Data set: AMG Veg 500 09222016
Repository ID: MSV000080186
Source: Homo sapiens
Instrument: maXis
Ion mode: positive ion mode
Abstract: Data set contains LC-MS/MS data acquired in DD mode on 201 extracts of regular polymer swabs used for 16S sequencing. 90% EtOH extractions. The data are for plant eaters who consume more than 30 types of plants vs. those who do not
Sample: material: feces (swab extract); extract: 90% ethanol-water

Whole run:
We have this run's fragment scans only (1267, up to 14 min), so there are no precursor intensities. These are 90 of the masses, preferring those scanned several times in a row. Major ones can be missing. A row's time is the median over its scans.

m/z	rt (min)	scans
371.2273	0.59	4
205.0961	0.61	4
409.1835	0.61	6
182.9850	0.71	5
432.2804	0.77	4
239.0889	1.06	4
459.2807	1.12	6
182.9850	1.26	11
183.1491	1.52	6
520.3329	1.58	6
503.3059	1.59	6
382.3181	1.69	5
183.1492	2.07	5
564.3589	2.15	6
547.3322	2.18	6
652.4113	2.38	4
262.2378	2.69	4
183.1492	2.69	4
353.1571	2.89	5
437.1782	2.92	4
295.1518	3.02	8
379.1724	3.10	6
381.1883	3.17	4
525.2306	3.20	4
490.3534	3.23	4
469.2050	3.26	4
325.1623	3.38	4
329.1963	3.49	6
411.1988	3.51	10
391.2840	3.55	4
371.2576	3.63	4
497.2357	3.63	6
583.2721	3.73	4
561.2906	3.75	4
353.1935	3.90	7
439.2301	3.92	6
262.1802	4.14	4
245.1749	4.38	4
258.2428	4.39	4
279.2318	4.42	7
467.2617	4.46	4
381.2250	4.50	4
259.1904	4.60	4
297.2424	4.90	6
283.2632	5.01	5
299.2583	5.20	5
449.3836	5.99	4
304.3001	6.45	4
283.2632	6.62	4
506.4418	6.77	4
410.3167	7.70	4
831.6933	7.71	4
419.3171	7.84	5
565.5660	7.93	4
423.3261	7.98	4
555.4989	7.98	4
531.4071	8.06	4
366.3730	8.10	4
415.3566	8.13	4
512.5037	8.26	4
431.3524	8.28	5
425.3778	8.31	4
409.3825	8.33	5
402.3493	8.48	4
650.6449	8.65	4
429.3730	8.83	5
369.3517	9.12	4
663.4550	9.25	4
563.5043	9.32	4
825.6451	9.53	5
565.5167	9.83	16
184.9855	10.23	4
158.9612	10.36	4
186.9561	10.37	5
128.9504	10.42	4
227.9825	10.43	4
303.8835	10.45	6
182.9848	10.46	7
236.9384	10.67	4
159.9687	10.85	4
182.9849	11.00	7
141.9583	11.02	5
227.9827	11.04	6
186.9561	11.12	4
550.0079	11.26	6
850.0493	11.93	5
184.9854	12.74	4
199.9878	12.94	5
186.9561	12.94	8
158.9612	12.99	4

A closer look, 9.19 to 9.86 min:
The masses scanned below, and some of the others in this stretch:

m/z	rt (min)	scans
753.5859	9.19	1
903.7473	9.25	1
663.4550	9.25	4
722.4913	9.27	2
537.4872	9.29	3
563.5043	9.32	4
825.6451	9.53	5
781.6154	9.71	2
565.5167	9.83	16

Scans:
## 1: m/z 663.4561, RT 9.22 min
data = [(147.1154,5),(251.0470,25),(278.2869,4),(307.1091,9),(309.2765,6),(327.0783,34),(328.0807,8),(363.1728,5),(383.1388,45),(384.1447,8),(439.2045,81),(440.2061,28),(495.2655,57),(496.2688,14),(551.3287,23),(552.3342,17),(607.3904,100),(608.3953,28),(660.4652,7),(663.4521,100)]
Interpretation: [M+H]+ of C42H63O4P. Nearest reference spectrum Tris(2,4-di-tert-butylphenyl)phosphate, CC(C)(C)c1ccc(OP(=O)(Oc2ccc(C(C)(C)C)cc2C(C)(C)C)Oc2ccc(C(C)(C)C)cc2C(C)(C)C)c(C(C)(C)C)c1; the fit is partial, so an isomer is as likely.
Peak assignments: 327.0783 C18H16O4P+; 383.1388 C22H24O4P+; 439.2045 C26H32O4P+; 495.2655 C30H40O4P+; 551.3287 C34H48O4P+; 552.3342 C34H49O4P+•; 607.3904 C38H56O4P+; 663.4521 precursor

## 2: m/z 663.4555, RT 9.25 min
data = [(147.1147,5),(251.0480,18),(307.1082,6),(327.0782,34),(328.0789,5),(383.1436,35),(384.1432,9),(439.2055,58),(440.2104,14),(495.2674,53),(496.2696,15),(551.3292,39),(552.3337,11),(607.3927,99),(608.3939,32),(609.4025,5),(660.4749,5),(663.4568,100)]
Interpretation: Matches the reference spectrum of Tris(2,4-di-tert-butylphenyl)phosphate. Formula C42H63O4P, ion [M+H]+, structure CC(C)(C)c1ccc(OP(=O)(Oc2ccc(C(C)(C)C)cc2C(C)(C)C)Oc2ccc(C(C)(C)C)cc2C(C)(C)C)c(C(C)(C)C)c1.
Peak assignments: 327.0782 C18H16O4P+; 495.2674 C30H40O4P+; 551.3292 C34H48O4P+; 607.3927 C38H56O4P+; 663.4568 precursor

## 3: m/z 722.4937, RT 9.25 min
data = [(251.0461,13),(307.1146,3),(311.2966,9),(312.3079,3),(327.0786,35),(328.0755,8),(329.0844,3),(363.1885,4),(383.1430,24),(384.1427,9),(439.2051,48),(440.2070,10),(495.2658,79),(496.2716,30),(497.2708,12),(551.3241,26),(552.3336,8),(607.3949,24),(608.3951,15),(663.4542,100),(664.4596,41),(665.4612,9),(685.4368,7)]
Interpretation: Best ion formula, uncertain: C44H69NO5P+.
Peak assignments: 251.0461 C12H12O4P+; 495.2658 C30H40O4P+; 663.4542 C42H64O4P+

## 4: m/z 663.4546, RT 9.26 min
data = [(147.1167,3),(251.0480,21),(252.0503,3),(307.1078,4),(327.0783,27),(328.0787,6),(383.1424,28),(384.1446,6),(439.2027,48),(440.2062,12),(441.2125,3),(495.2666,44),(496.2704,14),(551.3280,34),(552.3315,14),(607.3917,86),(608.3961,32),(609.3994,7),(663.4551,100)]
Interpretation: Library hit: Tris(2,4-di-tert-butylphenyl)phosphate; C42H63O4P; [M+H]+; CC(C)(C)c1ccc(OP(=O)(Oc2ccc(C(C)(C)C)cc2C(C)(C)C)Oc2ccc(C(C)(C)C)cc2C(C)(C)C)c(C(C)(C)C)c1.
Peak assignments: 327.0783 C18H16O4P+; 439.2027 C26H32O4P+; 495.2666 C30H40O4P+; 551.3280 C34H48O4P+; 607.3917 C38H56O4P+; 663.4551 precursor

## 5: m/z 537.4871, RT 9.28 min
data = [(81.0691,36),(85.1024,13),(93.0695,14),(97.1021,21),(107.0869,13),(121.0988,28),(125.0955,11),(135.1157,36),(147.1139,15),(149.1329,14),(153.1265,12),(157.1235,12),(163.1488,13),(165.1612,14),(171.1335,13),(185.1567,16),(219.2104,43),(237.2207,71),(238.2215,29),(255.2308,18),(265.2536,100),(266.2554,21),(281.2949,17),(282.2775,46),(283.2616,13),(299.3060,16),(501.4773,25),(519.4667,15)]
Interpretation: Composition C34H65O4+; not identified further.

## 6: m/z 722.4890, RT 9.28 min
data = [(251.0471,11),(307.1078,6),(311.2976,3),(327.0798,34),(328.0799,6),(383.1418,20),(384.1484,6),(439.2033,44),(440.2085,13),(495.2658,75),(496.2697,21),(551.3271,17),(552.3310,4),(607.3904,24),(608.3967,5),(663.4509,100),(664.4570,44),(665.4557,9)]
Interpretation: Best ion formula, uncertain: C44H69NO5P+.
Peak assignments: 251.0471 C12H12O4P+; 307.1078 C16H20O4P+; 439.2033 C26H32O4P+; 495.2658 C30H40O4P+; 551.3271 C34H48O4P+; 607.3904 C38H56O4P+; 663.4509 C42H64O4P+

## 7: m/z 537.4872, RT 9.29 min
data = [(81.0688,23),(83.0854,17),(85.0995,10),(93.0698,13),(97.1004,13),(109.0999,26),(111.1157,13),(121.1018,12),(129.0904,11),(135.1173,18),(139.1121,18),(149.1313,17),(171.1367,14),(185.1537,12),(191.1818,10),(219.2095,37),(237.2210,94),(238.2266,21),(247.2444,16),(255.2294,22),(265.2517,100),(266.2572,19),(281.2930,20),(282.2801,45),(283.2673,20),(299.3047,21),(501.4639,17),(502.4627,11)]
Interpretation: Composition C34H65O4+; not identified further.
Peak assignments: 81.0688 C6H9+; 83.0854 C6H11+; 93.0698 C7H9+; 97.1004 C7H13+; 121.1018 C9H13+; 129.0904 C7H13O2+; 135.1173 C10H15+; 139.1121 C9H15O+; 185.1537 C11H21O2+; 219.2095 C16H27+; 237.2210 C16H29O+; 265.2517 C18H33O+; 501.4639 C34H61O2+

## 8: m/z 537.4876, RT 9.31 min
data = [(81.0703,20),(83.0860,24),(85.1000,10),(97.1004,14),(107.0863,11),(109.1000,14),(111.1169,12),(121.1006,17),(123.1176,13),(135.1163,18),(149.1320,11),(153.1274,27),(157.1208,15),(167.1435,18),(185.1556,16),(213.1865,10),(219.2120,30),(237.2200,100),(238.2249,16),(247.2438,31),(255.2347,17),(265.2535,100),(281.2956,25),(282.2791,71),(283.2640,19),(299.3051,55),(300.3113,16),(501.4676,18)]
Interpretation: Composition C34H65O4+; not identified further.
Peak assignments: 81.0703 C6H9+; 83.0860 C6H11+; 97.1004 C7H13+; 107.0863 C8H11+; 111.1169 C8H15+; 121.1006 C9H13+; 123.1176 C9H15+; 135.1163 C10H15+; 149.1320 C11H17+; 153.1274 C10H17O+; 167.1435 C11H19O+; 237.2200 C16H29O+; 265.2535 C18H33O+; 283.2640 C18H35O2+; 501.4676 C34H61O2+

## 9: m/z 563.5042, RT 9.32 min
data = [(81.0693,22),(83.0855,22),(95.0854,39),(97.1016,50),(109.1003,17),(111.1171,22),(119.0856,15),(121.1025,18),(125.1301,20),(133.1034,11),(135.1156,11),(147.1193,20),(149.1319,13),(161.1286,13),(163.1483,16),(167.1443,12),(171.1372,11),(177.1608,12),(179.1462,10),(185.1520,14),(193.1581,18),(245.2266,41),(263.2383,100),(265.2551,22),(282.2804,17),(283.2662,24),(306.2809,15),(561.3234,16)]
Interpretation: Composition C36H67O4+; not identified further.

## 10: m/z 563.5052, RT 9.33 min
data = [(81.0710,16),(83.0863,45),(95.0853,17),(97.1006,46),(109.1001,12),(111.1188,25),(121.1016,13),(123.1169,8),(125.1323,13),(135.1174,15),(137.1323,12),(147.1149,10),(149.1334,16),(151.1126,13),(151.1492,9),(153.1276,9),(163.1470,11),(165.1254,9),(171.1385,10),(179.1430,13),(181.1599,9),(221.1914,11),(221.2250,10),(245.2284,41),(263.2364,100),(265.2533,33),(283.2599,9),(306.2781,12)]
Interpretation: Best ion formula, uncertain: C36H67O4+. A better scan would help confirm this.
Peak assignments: 83.0863 C6H11+; 95.0853 C7H11+; 97.1006 C7H13+; 109.1001 C8H13+; 121.1016 C9H13+; 123.1169 C9H15+; 125.1323 C9H17+; 135.1174 C10H15+; 137.1323 C10H17+; 153.1276 C10H17O+; 163.1470 C12H19+; 171.1385 C10H19O2+; 179.1430 C12H19O+; 263.2364 C18H31O+; 265.2533 C18H33O+

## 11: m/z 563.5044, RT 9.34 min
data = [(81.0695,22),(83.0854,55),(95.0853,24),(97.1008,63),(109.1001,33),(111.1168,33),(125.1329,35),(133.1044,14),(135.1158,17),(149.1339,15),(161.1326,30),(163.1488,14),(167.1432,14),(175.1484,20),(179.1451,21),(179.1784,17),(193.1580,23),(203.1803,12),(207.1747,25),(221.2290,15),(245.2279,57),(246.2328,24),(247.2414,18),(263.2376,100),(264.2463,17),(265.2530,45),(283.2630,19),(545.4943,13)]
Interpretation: Composition C36H67O4+; not identified further.
Peak assignments: 81.0695 C6H9+; 83.0854 C6H11+; 95.0853 C7H11+; 97.1008 C7H13+; 109.1001 C8H13+; 111.1168 C8H15+; 125.1329 C9H17+; 135.1158 C10H15+; 161.1326 C12H17+; 163.1488 C12H19+; 167.1432 C11H19O+; 175.1484 C13H19+; 179.1784 C13H23+; 193.1580 C13H21O+; 207.1747 C14H23O+; 247.2414 C18H31+; 263.2376 C18H31O+; 265.2530 C18H33O+; 283.2630 C18H35O2+; 545.4943 C36H65O3+

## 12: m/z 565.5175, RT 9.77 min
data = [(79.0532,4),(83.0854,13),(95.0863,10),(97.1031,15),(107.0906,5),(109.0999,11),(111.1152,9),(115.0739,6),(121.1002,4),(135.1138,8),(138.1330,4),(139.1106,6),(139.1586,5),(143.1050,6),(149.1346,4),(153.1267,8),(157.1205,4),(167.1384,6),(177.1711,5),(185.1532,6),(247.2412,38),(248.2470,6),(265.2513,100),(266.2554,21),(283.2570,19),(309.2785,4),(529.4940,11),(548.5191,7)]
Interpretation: Composition C36H69O4+; not identified further. A better scan would help confirm this.
Peak assignments: 79.0532 C6H7+; 83.0854 C6H11+; 95.0863 C7H11+; 121.1002 C9H13+; 153.1267 C10H17O+; 185.1532 C11H21O2+; 247.2412 C18H31+; 265.2513 C18H33O+; 309.2785 C20H37O2+

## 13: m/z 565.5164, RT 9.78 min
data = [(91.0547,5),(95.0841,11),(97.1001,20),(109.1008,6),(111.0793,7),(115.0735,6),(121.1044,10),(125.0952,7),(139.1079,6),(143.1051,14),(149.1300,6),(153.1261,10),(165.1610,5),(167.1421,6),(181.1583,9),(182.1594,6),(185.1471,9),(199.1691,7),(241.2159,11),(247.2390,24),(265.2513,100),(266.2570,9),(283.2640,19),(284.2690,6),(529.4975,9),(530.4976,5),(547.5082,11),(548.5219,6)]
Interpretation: Best ion formula, uncertain: C36H69O4+. A better scan would help confirm this.
Peak assignments: 91.0547 C7H7+; 97.1001 C7H13+; 109.1008 C8H13+; 125.0952 C8H13O+; 167.1421 C11H19O+; 181.1583 C12H21O+; 199.1691 C12H23O2+; 241.2159 C15H29O2+; 265.2513 C18H33O+; 283.2640 C18H35O2+; 529.4975 C36H65O2+; 547.5082 C36H67O3+

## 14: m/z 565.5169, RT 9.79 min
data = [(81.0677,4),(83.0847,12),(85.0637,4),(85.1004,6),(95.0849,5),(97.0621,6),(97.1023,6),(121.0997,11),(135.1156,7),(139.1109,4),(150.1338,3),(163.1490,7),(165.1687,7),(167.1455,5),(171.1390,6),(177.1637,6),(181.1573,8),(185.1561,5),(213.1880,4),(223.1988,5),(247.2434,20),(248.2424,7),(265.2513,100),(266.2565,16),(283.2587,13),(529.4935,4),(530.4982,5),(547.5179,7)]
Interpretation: Best ion formula, uncertain: C36H69O4+. A better scan would help confirm this.
Peak assignments: 83.0847 C6H11+; 85.1004 C6H13+; 95.0849 C7H11+; 139.1109 C9H15O+; 177.1637 C13H21+; 265.2513 C18H33O+

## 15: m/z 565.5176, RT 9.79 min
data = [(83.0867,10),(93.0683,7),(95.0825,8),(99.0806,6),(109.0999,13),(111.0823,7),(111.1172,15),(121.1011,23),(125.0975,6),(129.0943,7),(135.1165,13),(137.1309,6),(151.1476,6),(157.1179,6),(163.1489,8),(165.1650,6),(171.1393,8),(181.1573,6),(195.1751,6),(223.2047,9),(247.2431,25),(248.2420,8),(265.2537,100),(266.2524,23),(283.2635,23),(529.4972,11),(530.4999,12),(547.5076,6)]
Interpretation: Best ion formula, uncertain: C36H69O4+. A better scan would help confirm this.

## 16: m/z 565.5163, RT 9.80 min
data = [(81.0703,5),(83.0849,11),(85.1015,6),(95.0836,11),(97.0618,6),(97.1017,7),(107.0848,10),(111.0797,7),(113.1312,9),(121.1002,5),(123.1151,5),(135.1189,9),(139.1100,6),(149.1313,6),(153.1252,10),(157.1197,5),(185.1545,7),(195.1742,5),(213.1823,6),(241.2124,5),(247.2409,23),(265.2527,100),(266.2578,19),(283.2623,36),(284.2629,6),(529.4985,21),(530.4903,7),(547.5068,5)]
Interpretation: Composition C36H69O4+; not identified further.
Peak assignments: 81.0703 C6H9+; 83.0849 C6H11+; 85.1015 C6H13+; 97.1017 C7H13+; 107.0848 C8H11+; 111.0797 C7H11O+; 121.1002 C9H13+; 149.1313 C11H17+; 195.1742 C13H23O+; 247.2409 C18H31+; 265.2527 C18H33O+; 283.2623 C18H35O2+; 529.4985 C36H65O2+; 547.5068 C36H67O3+

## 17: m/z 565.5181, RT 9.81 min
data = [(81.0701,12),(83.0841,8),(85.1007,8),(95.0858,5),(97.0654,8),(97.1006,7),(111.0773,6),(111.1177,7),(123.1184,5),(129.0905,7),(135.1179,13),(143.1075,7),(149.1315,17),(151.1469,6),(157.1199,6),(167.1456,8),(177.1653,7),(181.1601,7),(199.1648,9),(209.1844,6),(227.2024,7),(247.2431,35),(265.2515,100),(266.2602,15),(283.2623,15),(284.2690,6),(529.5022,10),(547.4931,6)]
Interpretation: Composition C36H69O4+; not identified further. Likely class: Fatty Acyls.
Peak assignments: 81.0701 C6H9+; 85.1007 C6H13+; 95.0858 C7H11+; 97.0654 C6H9O+; 97.1006 C7H13+; 129.0905 C7H13O2+; 149.1315 C11H17+; 265.2515 C18H33O+; 283.2623 C18H35O2+

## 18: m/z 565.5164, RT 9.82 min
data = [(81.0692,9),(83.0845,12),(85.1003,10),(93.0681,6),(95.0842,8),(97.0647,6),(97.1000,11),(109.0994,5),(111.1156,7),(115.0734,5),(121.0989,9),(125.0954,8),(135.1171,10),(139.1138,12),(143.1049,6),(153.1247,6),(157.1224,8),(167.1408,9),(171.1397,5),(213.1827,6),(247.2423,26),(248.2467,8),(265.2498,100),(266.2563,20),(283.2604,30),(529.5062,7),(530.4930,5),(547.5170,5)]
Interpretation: By mass alone: 157.1224 C9H17O2+, 135.1171 C10H15+, 97.0647 C6H9O+, 85.1003 C6H13+, 81.0692 C6H9+.

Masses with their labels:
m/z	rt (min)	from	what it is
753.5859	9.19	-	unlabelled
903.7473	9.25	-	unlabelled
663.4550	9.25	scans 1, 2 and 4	putatively Tris(2,4-di-tert-butylphenyl)phosphate, C42H63O4P [M+H]+, usually a lab contaminant
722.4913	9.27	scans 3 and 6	tentatively C44H69NO5P+
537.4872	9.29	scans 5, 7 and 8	probably C34H65O4+
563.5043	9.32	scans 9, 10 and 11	probably C36H67O4+
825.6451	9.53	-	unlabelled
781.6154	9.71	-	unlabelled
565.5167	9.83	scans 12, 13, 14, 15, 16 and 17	probably C36H69O4+